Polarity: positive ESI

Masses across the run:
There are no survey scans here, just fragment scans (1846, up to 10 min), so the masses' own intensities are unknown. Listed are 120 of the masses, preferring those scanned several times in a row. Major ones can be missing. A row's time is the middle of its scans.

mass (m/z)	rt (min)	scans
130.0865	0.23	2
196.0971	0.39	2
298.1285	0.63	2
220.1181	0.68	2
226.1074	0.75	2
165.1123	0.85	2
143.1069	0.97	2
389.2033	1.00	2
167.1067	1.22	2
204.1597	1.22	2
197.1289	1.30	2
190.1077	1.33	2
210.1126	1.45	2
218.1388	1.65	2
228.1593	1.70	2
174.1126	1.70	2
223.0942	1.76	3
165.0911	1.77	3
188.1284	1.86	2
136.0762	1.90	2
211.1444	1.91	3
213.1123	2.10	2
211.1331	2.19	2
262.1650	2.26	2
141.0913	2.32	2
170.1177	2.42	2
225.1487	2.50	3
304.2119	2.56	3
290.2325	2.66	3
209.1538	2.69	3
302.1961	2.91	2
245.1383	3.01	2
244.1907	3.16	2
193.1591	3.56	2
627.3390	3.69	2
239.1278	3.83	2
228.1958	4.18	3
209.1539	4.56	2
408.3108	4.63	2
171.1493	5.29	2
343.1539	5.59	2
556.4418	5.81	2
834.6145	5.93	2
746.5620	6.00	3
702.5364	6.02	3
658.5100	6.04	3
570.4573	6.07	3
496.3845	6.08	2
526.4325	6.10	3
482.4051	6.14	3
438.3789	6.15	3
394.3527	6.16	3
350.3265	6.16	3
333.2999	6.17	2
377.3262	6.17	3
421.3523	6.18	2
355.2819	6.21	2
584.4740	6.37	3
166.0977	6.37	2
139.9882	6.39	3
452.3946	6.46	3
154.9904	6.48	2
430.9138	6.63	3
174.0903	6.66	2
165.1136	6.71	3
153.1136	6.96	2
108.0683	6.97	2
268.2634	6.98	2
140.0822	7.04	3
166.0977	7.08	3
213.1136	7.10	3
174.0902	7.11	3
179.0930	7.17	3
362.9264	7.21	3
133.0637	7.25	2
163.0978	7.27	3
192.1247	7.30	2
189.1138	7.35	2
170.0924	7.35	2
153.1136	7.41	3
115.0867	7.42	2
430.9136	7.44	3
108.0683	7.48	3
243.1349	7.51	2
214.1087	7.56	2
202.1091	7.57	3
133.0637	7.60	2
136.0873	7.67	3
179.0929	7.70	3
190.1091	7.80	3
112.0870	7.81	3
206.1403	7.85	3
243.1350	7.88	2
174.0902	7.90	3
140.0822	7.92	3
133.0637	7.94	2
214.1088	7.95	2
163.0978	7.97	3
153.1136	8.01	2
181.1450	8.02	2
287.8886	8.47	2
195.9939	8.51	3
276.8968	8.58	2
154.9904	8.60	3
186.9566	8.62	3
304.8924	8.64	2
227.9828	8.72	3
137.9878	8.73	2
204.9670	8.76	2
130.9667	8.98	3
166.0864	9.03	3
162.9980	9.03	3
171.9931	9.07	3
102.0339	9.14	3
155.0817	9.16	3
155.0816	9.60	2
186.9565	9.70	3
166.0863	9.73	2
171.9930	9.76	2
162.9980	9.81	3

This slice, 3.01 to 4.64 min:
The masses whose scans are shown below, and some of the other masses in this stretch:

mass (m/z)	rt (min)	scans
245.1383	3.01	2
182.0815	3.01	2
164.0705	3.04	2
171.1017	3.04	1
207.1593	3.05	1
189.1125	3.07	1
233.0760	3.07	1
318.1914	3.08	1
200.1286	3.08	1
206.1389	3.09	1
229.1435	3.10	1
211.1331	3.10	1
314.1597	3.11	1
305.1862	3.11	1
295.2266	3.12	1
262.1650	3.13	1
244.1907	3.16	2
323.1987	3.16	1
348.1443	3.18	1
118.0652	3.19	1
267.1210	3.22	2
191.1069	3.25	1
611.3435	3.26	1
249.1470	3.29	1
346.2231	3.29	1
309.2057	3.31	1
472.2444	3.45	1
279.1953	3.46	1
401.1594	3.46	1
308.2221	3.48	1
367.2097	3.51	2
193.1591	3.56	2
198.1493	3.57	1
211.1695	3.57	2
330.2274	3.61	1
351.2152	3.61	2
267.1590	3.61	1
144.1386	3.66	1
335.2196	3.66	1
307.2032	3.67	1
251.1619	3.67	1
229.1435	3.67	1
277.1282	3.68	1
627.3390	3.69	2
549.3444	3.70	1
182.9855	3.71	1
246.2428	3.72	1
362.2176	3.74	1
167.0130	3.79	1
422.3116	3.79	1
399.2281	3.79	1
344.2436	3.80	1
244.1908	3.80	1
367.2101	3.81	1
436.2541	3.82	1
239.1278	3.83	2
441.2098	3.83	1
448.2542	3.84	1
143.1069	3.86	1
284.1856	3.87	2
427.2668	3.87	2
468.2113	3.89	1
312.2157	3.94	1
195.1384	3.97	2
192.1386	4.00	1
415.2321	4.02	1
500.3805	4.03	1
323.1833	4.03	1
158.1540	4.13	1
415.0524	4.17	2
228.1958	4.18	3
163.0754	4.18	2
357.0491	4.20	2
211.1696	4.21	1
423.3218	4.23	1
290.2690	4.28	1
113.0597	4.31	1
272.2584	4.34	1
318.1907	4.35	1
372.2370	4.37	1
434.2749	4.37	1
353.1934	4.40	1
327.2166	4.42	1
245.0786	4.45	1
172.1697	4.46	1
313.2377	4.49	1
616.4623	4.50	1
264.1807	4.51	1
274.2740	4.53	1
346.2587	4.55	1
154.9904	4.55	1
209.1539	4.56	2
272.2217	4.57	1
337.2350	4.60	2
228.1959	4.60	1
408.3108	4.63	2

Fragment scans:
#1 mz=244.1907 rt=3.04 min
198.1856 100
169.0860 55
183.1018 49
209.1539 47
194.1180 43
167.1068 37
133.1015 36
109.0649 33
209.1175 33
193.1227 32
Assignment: Ion formula C13H26NO3+; adduct and structure open.
Assigned peaks: m/z 109.0649 C7H9O+ | m/z 133.1015 C10H13+ | m/z 167.1068 C10H15O2+ | m/z 198.1856 C12H24NO+ (CH2O2 lost) | m/z 209.1539 C13H21O2+ (H2O + NH3 lost)

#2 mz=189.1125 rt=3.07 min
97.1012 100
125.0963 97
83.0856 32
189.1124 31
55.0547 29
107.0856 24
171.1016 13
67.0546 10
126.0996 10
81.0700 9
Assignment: Ion formula C9H17O4+; adduct and structure open. Possibly formed in the source.
Assigned peaks: m/z 55.0547 C4H7+ (C5H10O4 lost) | m/z 67.0546 C5H7+ (C4H10O4 lost) | m/z 81.0700 C6H9+ (C3H8O4 lost) | m/z 83.0856 C6H11+ (C3H6O4 lost) | m/z 97.1012 C7H13+ (C2H4O4 lost) | m/z 107.0856 C8H11+ | m/z 125.0963 C8H13O+ (CH2O2 + H2O lost) | m/z 171.1016 C9H15O3+ (H2O lost) | m/z 189.1124 C9H17O4+ (precursor)

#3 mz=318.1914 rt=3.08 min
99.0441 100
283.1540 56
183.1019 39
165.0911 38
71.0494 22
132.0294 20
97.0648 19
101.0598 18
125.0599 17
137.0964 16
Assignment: Ion formula C15H28NO6+; adduct and structure open.
Assigned peaks: m/z 71.0494 C4H7O+ | m/z 97.0648 C6H9O+ | m/z 99.0441 C5H7O2+ | m/z 101.0598 C5H9O2+ | m/z 125.0599 C7H9O2+ (C8H19NO4 lost) | m/z 137.0964 C9H13O+ (C6H15NO5 lost) | m/z 165.0911 C10H13O2+ | m/z 183.1019 C10H15O3+ (C5H13NO3 lost) | m/z 283.1540 C15H23O5+ (H2O + NH3 lost)

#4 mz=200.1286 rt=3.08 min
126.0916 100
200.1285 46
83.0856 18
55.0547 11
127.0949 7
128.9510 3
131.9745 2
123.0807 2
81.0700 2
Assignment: Likely formula C10H17NO3 ([M+H]+, ion C10H18NO3+).
Assigned peaks: m/z 55.0547 C4H7+ (C6H11NO3 lost) | m/z 83.0856 C6H11+ (C4H7NO3 lost) | m/z 126.0916 C7H12NO+ (C3H6O2 lost) | m/z 200.1285 C10H18NO3+ (precursor)

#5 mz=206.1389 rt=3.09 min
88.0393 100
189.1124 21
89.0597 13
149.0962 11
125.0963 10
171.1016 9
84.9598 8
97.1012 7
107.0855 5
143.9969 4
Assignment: Ion formula C9H20NO4+; adduct and structure open.
Assigned peaks: m/z 88.0393 C3H6NO2+ (C6H14O2 lost) | m/z 89.0597 C4H9O2+ (C5H11NO2 lost) | m/z 97.1012 C7H13+ (C2H7NO4 lost) | m/z 107.0855 C8H11+ | m/z 125.0963 C8H13O+ | m/z 171.1016 C9H15O3+ (H2O + NH3 lost) | m/z 189.1124 C9H17O4+ (NH3 lost)
Candidates for C9H19NO4 [M+H]+, with the chance of each: 0.13 2-(2-butoxyethoxy)ethyl carbamate, CCCCOCCOCCOC(N)=O | 0.87 something else

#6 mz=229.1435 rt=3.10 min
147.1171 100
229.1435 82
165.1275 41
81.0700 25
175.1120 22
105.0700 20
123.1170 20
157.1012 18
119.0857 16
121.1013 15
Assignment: Tentative: FA 12:2;O2 (C12H20O4, [M+H]+). Belongs to fatty acid.
Assigned peaks: m/z 81.0700 C6H9+ (C6H12O4 lost) | m/z 105.0700 C8H9+ | m/z 119.0857 C9H11+ | m/z 121.1013 C9H13+ (C3H8O4 lost) | m/z 123.1170 C9H15+ (C3H6O4 lost) | m/z 147.1171 C11H15+ | m/z 157.1012 C12H13+ | m/z 165.1275 C11H17O+ (CH2O2 + H2O lost) | m/z 175.1120 C12H15O+ (3 H2O lost) | m/z 229.1435 C12H21O4+ (precursor)

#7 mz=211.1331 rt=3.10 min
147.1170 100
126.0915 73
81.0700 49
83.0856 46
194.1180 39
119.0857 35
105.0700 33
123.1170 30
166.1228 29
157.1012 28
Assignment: Comes out with scan 6, and together they fit one molecule, C12H20O4, as [M+H]+ there and [M+H-H2O]+ here. That would make the ion C12H19O3+.
Assigned peaks: m/z 81.0700 C6H9+ (C6H10O3 lost) | m/z 83.0856 C6H11+ (C6H8O3 lost) | m/z 105.0700 C8H9+ (C4H10O3 lost) | m/z 119.0857 C9H11+ (C3H8O3 lost) | m/z 123.1170 C9H15+ (C3H4O3 lost) | m/z 147.1170 C11H15+ (CH2O2 + H2O lost) | m/z 157.1012 C12H13+ (3 H2O lost)

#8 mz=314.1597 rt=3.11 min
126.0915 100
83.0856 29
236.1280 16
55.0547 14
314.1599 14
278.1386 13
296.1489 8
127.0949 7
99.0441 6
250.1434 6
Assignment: Ion formula C15H24NO6+; adduct and structure open. Likely class: Carboxylic acids and derivatives.
Assigned peaks: m/z 55.0547 C4H7+ | m/z 83.0856 C6H11+ | m/z 99.0441 C5H7O2+ | m/z 126.0915 C7H12NO+ (C8H12O5 lost) | m/z 236.1280 C13H18NO3+ (C2H6O3 lost) | m/z 250.1434 C14H20NO3+ (CH2O2 + H2O lost) | m/z 278.1386 C15H20NO4+ (2 H2O lost) | m/z 296.1489 C15H22NO5+ (H2O lost) | m/z 314.1599 C15H24NO6+ (precursor)

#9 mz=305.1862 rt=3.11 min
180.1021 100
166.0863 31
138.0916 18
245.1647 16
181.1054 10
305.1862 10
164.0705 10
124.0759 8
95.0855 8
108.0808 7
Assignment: Ion formula C17H25N2O3+; adduct and structure open.
Assigned peaks: m/z 95.0855 C7H11+ | m/z 108.0808 C7H10N+ (C10H15NO3 lost) | m/z 124.0759 C7H10NO+ (C10H15NO2 lost) | m/z 138.0916 C8H12NO+ (C9H13NO2 lost) | m/z 164.0705 C9H10NO2+ (C8H15NO lost) | m/z 166.0863 C9H12NO2+ (C8H13NO lost) | m/z 180.1021 C10H14NO2+ (C7H11NO lost) | m/z 245.1647 C15H21N2O+ (C2H4O2 lost) | m/z 305.1862 C17H25N2O3+ (precursor)

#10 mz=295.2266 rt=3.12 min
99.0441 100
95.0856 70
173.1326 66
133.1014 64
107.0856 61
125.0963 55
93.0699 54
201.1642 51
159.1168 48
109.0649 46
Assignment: Ion formula C18H31O3+; adduct and structure open.
Assigned peaks: m/z 93.0699 C7H9+ | m/z 95.0856 C7H11+ | m/z 99.0441 C5H7O2+ (C13H24O lost) | m/z 107.0856 C8H11+ (C10H20O3 lost) | m/z 109.0649 C7H9O+ (C11H22O2 lost) | m/z 125.0963 C8H13O+ (C10H18O2 lost) | m/z 133.1014 C10H13+ (C8H18O3 lost) | m/z 159.1168 C12H15+ | m/z 201.1642 C15H21+

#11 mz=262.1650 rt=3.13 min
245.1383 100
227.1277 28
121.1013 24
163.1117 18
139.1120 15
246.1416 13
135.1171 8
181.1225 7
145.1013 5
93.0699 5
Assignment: Ion formula C12H24NO5+; adduct and structure open.
Assigned peaks: m/z 93.0699 C7H9+ | m/z 121.1013 C9H13+ | m/z 135.1171 C10H15+ | m/z 139.1120 C9H15O+ (C3H9NO4 lost) | m/z 145.1013 C11H13+ | m/z 163.1117 C11H15O+ | m/z 181.1225 C11H17O2+ | m/z 227.1277 C12H19O4+ (H2O + NH3 lost) | m/z 245.1383 C12H21O5+ (NH3 lost)

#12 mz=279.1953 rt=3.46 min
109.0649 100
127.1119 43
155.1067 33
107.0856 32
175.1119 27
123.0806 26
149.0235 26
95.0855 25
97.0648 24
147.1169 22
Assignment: Ion formula C17H27O3+; adduct and structure open.
Assigned peaks: m/z 95.0855 C7H11+ (C10H16O3 lost) | m/z 97.0648 C6H9O+ (C11H18O2 lost) | m/z 107.0856 C8H11+ (C9H16O3 lost) | m/z 109.0649 C7H9O+ (C10H18O2 lost) | m/z 123.0806 C8H11O+ (C9H16O2 lost) | m/z 127.1119 C8H15O+ (C9H12O2 lost) | m/z 147.1169 C11H15+ (C6H12O3 lost) | m/z 155.1067 C9H15O2+ (C8H12O lost) | m/z 175.1119 C12H15O+ (C5H12O2 lost)

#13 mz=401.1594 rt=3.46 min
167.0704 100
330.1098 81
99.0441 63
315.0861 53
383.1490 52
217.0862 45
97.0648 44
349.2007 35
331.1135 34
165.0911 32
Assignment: Ion formula probably C22H25O7+.
Assigned peaks: m/z 97.0648 C6H9O+ | m/z 99.0441 C5H7O2+ | m/z 165.0911 C10H13O2+ | m/z 167.0704 C9H11O3+ | m/z 217.0862 C13H13O3+ (C9H12O4 lost) | m/z 315.0861 C17H15O6+ (C5H10O lost) | m/z 330.1098 C18H18O6+• | m/z 383.1490 C22H23O6+ (H2O lost)

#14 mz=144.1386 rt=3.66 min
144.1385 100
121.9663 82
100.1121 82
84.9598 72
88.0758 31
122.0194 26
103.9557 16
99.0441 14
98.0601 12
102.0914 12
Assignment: Likely formula C8H17NO ([M+H]+, ion C8H18NO+).

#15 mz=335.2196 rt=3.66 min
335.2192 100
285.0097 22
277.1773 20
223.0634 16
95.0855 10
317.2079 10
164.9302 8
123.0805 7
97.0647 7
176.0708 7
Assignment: Likely formula C18H32O4 ([M+Na]+, ion C18H32NaO4+). A better scan would help confirm this.
Assigned peaks: m/z 95.0855 C7H11+ | m/z 97.0647 C6H9O+ | m/z 123.0805 C8H11O+ | m/z 277.1773 C15H26NaO3+ (C3H6O lost) | m/z 335.2192 C18H32NaO4+ (precursor)

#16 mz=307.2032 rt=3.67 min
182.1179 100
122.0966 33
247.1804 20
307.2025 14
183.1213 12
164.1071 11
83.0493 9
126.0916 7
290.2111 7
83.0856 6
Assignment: Fragments with one fitting formula: 164.1071 C10H14NO+, 126.0916 C7H12NO+, 122.0966 C8H12N+, 83.0856 C6H11+, 83.0493 C5H7O+. No confident formula. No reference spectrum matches.

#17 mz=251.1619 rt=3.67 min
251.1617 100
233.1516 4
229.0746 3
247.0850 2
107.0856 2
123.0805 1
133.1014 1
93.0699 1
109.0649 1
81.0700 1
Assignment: Ion formula probably C13H24NaO3+.
Assigned peaks: m/z 81.0700 C6H9+ (C7H15NaO3 lost) | m/z 93.0699 C7H9+ | m/z 107.0856 C8H11+ | m/z 109.0649 C7H9O+ | m/z 123.0805 C8H11O+ | m/z 133.1014 C10H13+ | m/z 233.1516 C13H22NaO2+ (H2O lost) | m/z 251.1617 C13H24NaO3+ (precursor)

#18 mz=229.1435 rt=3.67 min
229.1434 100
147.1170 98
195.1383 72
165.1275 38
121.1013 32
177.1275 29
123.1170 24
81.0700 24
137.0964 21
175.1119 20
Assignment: Tentatively the lipid FA 12:2;O2 (C12H20O4, [M+H]+).
Assigned peaks: m/z 81.0700 C6H9+ (C6H12O4 lost) | m/z 121.1013 C9H13+ (C3H8O4 lost) | m/z 123.1170 C9H15+ (C3H6O4 lost) | m/z 137.0964 C9H13O+ (C3H8O3 lost) | m/z 147.1170 C11H15+ | m/z 165.1275 C11H17O+ (CH2O2 + H2O lost) | m/z 175.1119 C12H15O+ (3 H2O lost) | m/z 229.1434 C12H21O4+ (precursor)

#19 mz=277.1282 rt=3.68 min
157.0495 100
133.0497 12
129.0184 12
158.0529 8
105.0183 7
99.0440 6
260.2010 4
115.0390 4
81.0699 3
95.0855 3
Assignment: Likely Triethyl citrate, CCOC(=O)CC(O)(CC(=O)OCC)C(=O)OCC or a close isomer (C12H20O7, [M+H]+).
Assigned peaks: m/z 99.0440 C5H7O2+ (C7H14O5 lost) | m/z 105.0183 C3H5O4+ (C9H16O3 lost) | m/z 115.0390 C5H7O3+ (C7H14O4 lost) | m/z 129.0184 C5H5O4+ (C7H16O3 lost) | m/z 133.0497 C5H9O4+ (C7H12O3 lost) | m/z 157.0495 C7H9O4+ (C5H12O3 lost)
Candidates for C12H20O7 [M+H]+, with the chance of each: 0.36 Triethyl citrate, CCOC(=O)CC(O)(CC(=O)OCC)C(=O)OCC | 0.64 something else

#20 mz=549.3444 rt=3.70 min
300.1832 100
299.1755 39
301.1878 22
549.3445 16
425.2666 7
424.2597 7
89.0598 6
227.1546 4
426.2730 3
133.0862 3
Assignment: Likely formula C32H44N4O4 ([M+H]+, ion C32H45N4O4+). A better scan would help confirm this.
Assigned peaks: m/z 299.1755 C18H23N2O2+ | m/z 300.1832 C18H24N2O2+• | m/z 424.2597 C25H34N3O3+ (C7H11NO lost) | m/z 549.3445 C32H45N4O4+ (precursor)

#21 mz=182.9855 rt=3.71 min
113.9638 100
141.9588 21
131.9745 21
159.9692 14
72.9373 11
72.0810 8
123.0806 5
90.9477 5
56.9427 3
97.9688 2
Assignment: Reads as inorganic or metal-containing ion.

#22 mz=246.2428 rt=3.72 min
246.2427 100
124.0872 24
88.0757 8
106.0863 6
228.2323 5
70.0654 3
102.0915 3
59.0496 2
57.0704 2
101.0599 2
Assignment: Ion formula C14H32NO2+; adduct and structure open.
Assigned peaks: m/z 57.0704 C4H9+ (C10H23NO2 lost) | m/z 59.0496 C3H7O+ (C11H25NO lost) | m/z 101.0599 C5H9O2+ | m/z 228.2323 C14H30NO+ (H2O lost) | m/z 246.2427 C14H32NO2+ (precursor)

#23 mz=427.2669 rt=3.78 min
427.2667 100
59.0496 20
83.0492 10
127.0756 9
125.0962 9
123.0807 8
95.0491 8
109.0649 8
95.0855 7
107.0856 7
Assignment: Likely the lipid MG 18:1;O3 (C21H40O7, [M+Na]+). This ion alone may not settle the call.
Assigned peaks: m/z 59.0496 C3H7O+ | m/z 83.0492 C5H7O+ | m/z 95.0491 C6H7O+ | m/z 95.0855 C7H11+ | m/z 107.0856 C8H11+ | m/z 109.0649 C7H9O+ | m/z 123.0807 C8H11O+ | m/z 125.0962 C8H13O+ | m/z 127.0756 C7H11O2+ | m/z 427.2667 C21H40NaO7+ (precursor)

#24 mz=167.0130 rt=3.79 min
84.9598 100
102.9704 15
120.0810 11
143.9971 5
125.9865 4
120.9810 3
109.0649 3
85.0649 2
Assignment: Likely calcium adduct ion: CaC5H7N2O2+.

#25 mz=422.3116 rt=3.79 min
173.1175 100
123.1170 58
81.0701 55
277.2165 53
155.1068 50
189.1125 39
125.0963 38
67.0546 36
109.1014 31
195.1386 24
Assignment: Comes out with scan 23, and the two masses fit one molecule, C21H40O7, as [M+Na]+ there and [M+NH4]+ here. Likely the lipid MG 18:1;O3 (C21H40O7, [M+NH4]+).
Assigned peaks: m/z 67.0546 C5H7+ | m/z 81.0701 C6H9+ | m/z 109.1014 C8H13+ | m/z 123.1170 C9H15+ | m/z 125.0963 C8H13O+ | m/z 155.1068 C9H15O2+ | m/z 173.1175 C9H17O3+ | m/z 189.1125 C9H17O4+ | m/z 195.1386 C12H19O2+ | m/z 277.2165 C18H29O2+

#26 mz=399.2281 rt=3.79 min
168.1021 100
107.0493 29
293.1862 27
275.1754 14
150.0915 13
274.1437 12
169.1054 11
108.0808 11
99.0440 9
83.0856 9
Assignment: Likely formula C23H30N2O4 ([M+H]+, ion C23H31N2O4+).
Assigned peaks: m/z 83.0856 C6H11+ | m/z 99.0440 C5H7O2+ | m/z 107.0493 C7H7O+ | m/z 108.0808 C7H10N+ | m/z 150.0915 C9H12NO+ | m/z 168.1021 C9H14NO2+ | m/z 274.1437 C16H20NO3+ (C7H11NO lost) | m/z 275.1754 C16H23N2O2+ (C7H8O2 lost) | m/z 293.1862 C16H25N2O3+ (C7H6O lost)

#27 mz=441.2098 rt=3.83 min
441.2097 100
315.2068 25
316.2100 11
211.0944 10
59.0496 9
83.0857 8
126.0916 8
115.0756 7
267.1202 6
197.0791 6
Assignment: Likely formula C20H34O9 ([M+Na]+, ion C20H34NaO9+).
Assigned peaks: m/z 59.0496 C3H7O+ | m/z 83.0857 C6H11+ | m/z 115.0756 C6H11O2+ | m/z 197.0791 C8H14NaO4+ | m/z 211.0944 C9H16NaO4+ | m/z 267.1202 C12H20NaO5+ (C8H14O4 lost) | m/z 441.2097 C20H34NaO9+ (precursor)

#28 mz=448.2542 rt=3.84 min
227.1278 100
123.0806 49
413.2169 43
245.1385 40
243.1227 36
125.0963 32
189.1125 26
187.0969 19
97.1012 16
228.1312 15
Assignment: Ion formula probably C21H38NO9+.
Assigned peaks: m/z 97.1012 C7H13+ | m/z 123.0806 C8H11O+ | m/z 125.0963 C8H13O+ | m/z 187.0969 C9H15O4+ | m/z 189.1125 C9H17O4+ | m/z 227.1278 C12H19O4+ | m/z 243.1227 C12H19O5+ | m/z 245.1385 C12H21O5+ | m/z 413.2169 C21H33O8+ (H2O + NH3 lost)

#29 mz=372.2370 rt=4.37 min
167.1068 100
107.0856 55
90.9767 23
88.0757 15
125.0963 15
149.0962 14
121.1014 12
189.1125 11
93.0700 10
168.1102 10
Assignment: Likely formula C19H30O6 ([M+NH4]+, ion C19H34NO6+).
Assigned peaks: m/z 93.0700 C7H9+ | m/z 107.0856 C8H11+ | m/z 121.1014 C9H13+ | m/z 125.0963 C8H13O+ | m/z 149.0962 C10H13O+ | m/z 167.1068 C10H15O2+ | m/z 189.1125 C9H17O4+ (C10H17NO2 lost)

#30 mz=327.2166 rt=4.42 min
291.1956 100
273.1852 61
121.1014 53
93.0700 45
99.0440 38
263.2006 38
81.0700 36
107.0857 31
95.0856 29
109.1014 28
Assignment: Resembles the [M+H-H2O]+ spectrum of FA 18:2;O3 (m/z 311.2217); the precursor differs by +O. That gives C18H31O5+. Likely change: an extra oxygen (hydroxylated or oxidized form). The link is tentative.
Assigned peaks: m/z 81.0700 C6H9+ | m/z 93.0700 C7H9+ | m/z 95.0856 C7H11+ | m/z 99.0440 C5H7O2+ | m/z 107.0857 C8H11+ | m/z 109.1014 C8H13+ | m/z 121.1014 C9H13+ | m/z 273.1852 C18H25O2+ (3 H2O lost) | m/z 291.1956 C18H27O3+ (2 H2O lost)

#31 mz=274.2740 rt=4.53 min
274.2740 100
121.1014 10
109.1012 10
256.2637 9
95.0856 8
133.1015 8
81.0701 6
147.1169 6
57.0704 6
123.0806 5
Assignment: Ion formula probably C16H36NO2+.
Assigned peaks: m/z 57.0704 C4H9+ | m/z 81.0701 C6H9+ | m/z 95.0856 C7H11+ | m/z 109.1012 C8H13+ | m/z 121.1014 C9H13+ | m/z 256.2637 C16H34NO+ (H2O lost) | m/z 274.2740 C16H36NO2+ (precursor)

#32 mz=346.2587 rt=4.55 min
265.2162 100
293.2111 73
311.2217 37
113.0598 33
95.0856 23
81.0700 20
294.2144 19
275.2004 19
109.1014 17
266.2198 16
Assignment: Likely formula C18H32O5 ([M+NH4]+, ion C18H36NO5+).
Assigned peaks: m/z 81.0700 C6H9+ | m/z 95.0856 C7H11+ | m/z 109.1014 C8H13+ | m/z 113.0598 C6H9O2+ | m/z 265.2162 C17H29O2+ | m/z 275.2004 C18H27O2+ | m/z 293.2111 C18H29O3+ (2 H2O + NH3 lost) | m/z 311.2217 C18H31O4+ (H2O + NH3 lost)

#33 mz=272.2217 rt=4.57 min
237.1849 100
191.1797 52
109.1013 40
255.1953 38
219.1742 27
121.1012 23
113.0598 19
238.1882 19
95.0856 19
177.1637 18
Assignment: Likely formula C15H26O3 ([M+NH4]+, ion C15H30NO3+).
Assigned peaks: m/z 95.0856 C7H11+ (C8H19NO3 lost) | m/z 109.1013 C8H13+ (C7H17NO3 lost) | m/z 113.0598 C6H9O2+ (C9H21NO lost) | m/z 121.1012 C9H13+ | m/z 177.1637 C13H21+ | m/z 191.1797 C14H23+ | m/z 219.1742 C15H23O+ (2 H2O + NH3 lost) | m/z 237.1849 C15H25O2+ (H2O + NH3 lost) | m/z 255.1953 C15H27O3+ (NH3 lost)

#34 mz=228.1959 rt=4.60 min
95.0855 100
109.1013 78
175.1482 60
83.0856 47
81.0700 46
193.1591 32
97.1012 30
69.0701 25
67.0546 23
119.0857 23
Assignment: Ion formula C13H26NO2+; adduct and structure open. Likely class: Fatty Acyls.
Assigned peaks: m/z 67.0546 C5H7+ (C8H19NO2 lost) | m/z 69.0701 C5H9+ (C8H17NO2 lost) | m/z 81.0700 C6H9+ (C7H17NO2 lost) | m/z 83.0856 C6H11+ (C7H15NO2 lost) | m/z 95.0855 C7H11+ (C6H15NO2 lost) | m/z 97.1012 C7H13+ (C6H13NO2 lost) | m/z 109.1013 C8H13+ (C5H13NO2 lost) | m/z 119.0857 C9H11+ | m/z 175.1482 C13H19+ (2 H2O + NH3 lost) | m/z 193.1591 C13H21O+ (H2O + NH3 lost)

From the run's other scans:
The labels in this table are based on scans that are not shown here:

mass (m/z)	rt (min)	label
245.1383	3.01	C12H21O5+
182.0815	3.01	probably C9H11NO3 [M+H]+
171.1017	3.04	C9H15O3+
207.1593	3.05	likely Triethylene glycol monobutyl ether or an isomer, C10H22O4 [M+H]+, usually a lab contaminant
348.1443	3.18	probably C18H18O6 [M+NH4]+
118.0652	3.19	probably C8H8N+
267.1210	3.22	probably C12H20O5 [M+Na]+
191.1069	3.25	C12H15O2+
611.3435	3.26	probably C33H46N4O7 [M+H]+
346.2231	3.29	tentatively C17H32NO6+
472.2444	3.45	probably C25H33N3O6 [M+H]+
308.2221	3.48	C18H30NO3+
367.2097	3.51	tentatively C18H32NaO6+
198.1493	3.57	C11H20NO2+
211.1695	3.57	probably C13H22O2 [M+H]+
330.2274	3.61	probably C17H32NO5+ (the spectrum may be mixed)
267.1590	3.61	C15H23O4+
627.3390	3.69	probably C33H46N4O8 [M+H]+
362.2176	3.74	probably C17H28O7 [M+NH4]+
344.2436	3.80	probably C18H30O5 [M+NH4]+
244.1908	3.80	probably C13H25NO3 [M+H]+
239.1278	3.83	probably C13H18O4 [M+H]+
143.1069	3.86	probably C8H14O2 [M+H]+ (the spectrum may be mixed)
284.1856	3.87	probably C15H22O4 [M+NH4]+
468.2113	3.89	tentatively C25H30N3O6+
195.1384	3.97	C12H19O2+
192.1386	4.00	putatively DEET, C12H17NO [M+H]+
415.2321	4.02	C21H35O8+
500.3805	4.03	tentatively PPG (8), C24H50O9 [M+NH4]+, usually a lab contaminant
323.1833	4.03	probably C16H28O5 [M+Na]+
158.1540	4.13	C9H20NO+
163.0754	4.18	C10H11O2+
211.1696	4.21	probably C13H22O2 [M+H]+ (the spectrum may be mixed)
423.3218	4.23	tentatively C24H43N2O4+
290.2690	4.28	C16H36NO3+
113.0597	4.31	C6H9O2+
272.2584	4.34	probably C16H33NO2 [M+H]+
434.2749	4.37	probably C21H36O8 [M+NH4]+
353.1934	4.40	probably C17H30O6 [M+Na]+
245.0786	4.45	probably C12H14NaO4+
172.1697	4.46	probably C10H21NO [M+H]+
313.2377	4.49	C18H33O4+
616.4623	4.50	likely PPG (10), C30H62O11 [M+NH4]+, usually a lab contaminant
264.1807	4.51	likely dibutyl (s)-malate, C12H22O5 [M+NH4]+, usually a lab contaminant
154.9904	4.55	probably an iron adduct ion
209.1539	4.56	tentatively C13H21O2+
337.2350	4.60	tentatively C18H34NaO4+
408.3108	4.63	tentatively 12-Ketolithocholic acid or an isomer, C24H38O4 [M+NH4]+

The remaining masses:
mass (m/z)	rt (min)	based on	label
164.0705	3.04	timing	probably [M+H-H2O]+ of the molecule that gives 182.0815 (C9H11NO3)
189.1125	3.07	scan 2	C9H17O4+
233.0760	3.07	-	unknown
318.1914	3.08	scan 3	C15H28NO6+
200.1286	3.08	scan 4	probably C10H17NO3 [M+H]+
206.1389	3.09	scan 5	C9H20NO4+
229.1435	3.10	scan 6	tentatively FA 12:2;O2 or an isomer, C12H20O4 [M+H]+
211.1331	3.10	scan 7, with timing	probably [M+H-H2O]+ of the molecule that gives 229.1435 (tentatively FA 12:2;O2 or an isomer)
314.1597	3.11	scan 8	C15H24NO6+
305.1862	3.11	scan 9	C17H25N2O3+
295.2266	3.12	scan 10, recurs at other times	C18H31O3+ (perhaps background, or a peak's tail)
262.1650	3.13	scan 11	C12H24NO5+
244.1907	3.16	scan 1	C13H26NO3+
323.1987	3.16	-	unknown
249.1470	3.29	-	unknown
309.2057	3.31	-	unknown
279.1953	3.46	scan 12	C17H27O3+
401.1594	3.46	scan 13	tentatively C22H25O7+
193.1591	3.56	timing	probably [M+H-H2O]+ of the molecule that gives 211.1695 (C13H22O2)
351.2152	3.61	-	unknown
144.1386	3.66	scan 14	probably C8H17NO [M+H]+
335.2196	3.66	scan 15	probably C18H32O4 [M+Na]+
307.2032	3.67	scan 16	unknown
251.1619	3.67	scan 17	tentatively C13H24NaO3+
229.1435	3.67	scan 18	tentatively FA 12:2;O2, C12H20O4 [M+H]+
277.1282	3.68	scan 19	likely Triethyl citrate or an isomer, C12H20O7 [M+H]+, usually a lab contaminant
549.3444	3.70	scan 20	probably C32H44N4O4 [M+H]+
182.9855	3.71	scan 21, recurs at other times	probably an inorganic or metal-containing ion (perhaps background, or a peak's tail)
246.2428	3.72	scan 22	C14H32NO2+
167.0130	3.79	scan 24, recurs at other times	probably a calcium adduct ion (perhaps background, or a peak's tail)
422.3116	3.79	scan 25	likely MG 18:1;O3, C21H40O7 [M+NH4]+
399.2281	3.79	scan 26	probably C23H30N2O4 [M+H]+
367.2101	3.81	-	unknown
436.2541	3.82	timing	probably [M+NH4]+ of the molecule that gives 441.2098 (C20H34O9)
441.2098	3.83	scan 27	probably C20H34O9 [M+Na]+
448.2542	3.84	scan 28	tentatively C21H38NO9+
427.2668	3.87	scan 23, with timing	probably [M+Na]+ of the molecule that gives 422.3116 (likely MG 18:1;O3)
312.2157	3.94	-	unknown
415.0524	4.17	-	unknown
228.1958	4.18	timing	probably [M+NH4]+ of the molecule that gives 211.1696 (C13H22O2)
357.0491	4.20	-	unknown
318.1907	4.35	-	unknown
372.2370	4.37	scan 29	probably C19H30O6 [M+NH4]+
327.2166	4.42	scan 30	C18H31O5+
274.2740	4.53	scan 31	tentatively C16H36NO2+
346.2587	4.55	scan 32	probably C18H32O5 [M+NH4]+
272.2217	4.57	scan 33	probably C15H26O3 [M+NH4]+
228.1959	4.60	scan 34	C13H26NO2+

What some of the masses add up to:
- At 3.01 min, 2 masses probably come from one molecule, C9H11NO3: 182.0815 [M+H]+ and 164.0705 [M+H-H2O]+.
- At 3.10 min, 2 masses probably come from one molecule, tentatively FA 12:2;O2 or an isomer (C12H20O4): 229.1435 [M+H]+ and 211.1331 [M+H-H2O]+.
- At 3.57 min, 2 masses probably come from one molecule, C13H22O2: 211.1695 [M+H]+ and 193.1591 [M+H-H2O]+.
- At 3.79 min, 2 masses probably come from one molecule, likely MG 18:1;O3 (C21H40O7): 422.3116 [M+NH4]+ and 427.2668 [M+Na]+.
- At 3.83 min, 2 masses probably come from one molecule, C20H34O9: 441.2098 [M+Na]+ and 436.2541 [M+NH4]+.
- At 4.21 min, 2 masses probably come from one molecule, C13H22O2: 211.1696 [M+H]+ and 228.1958 [M+NH4]+.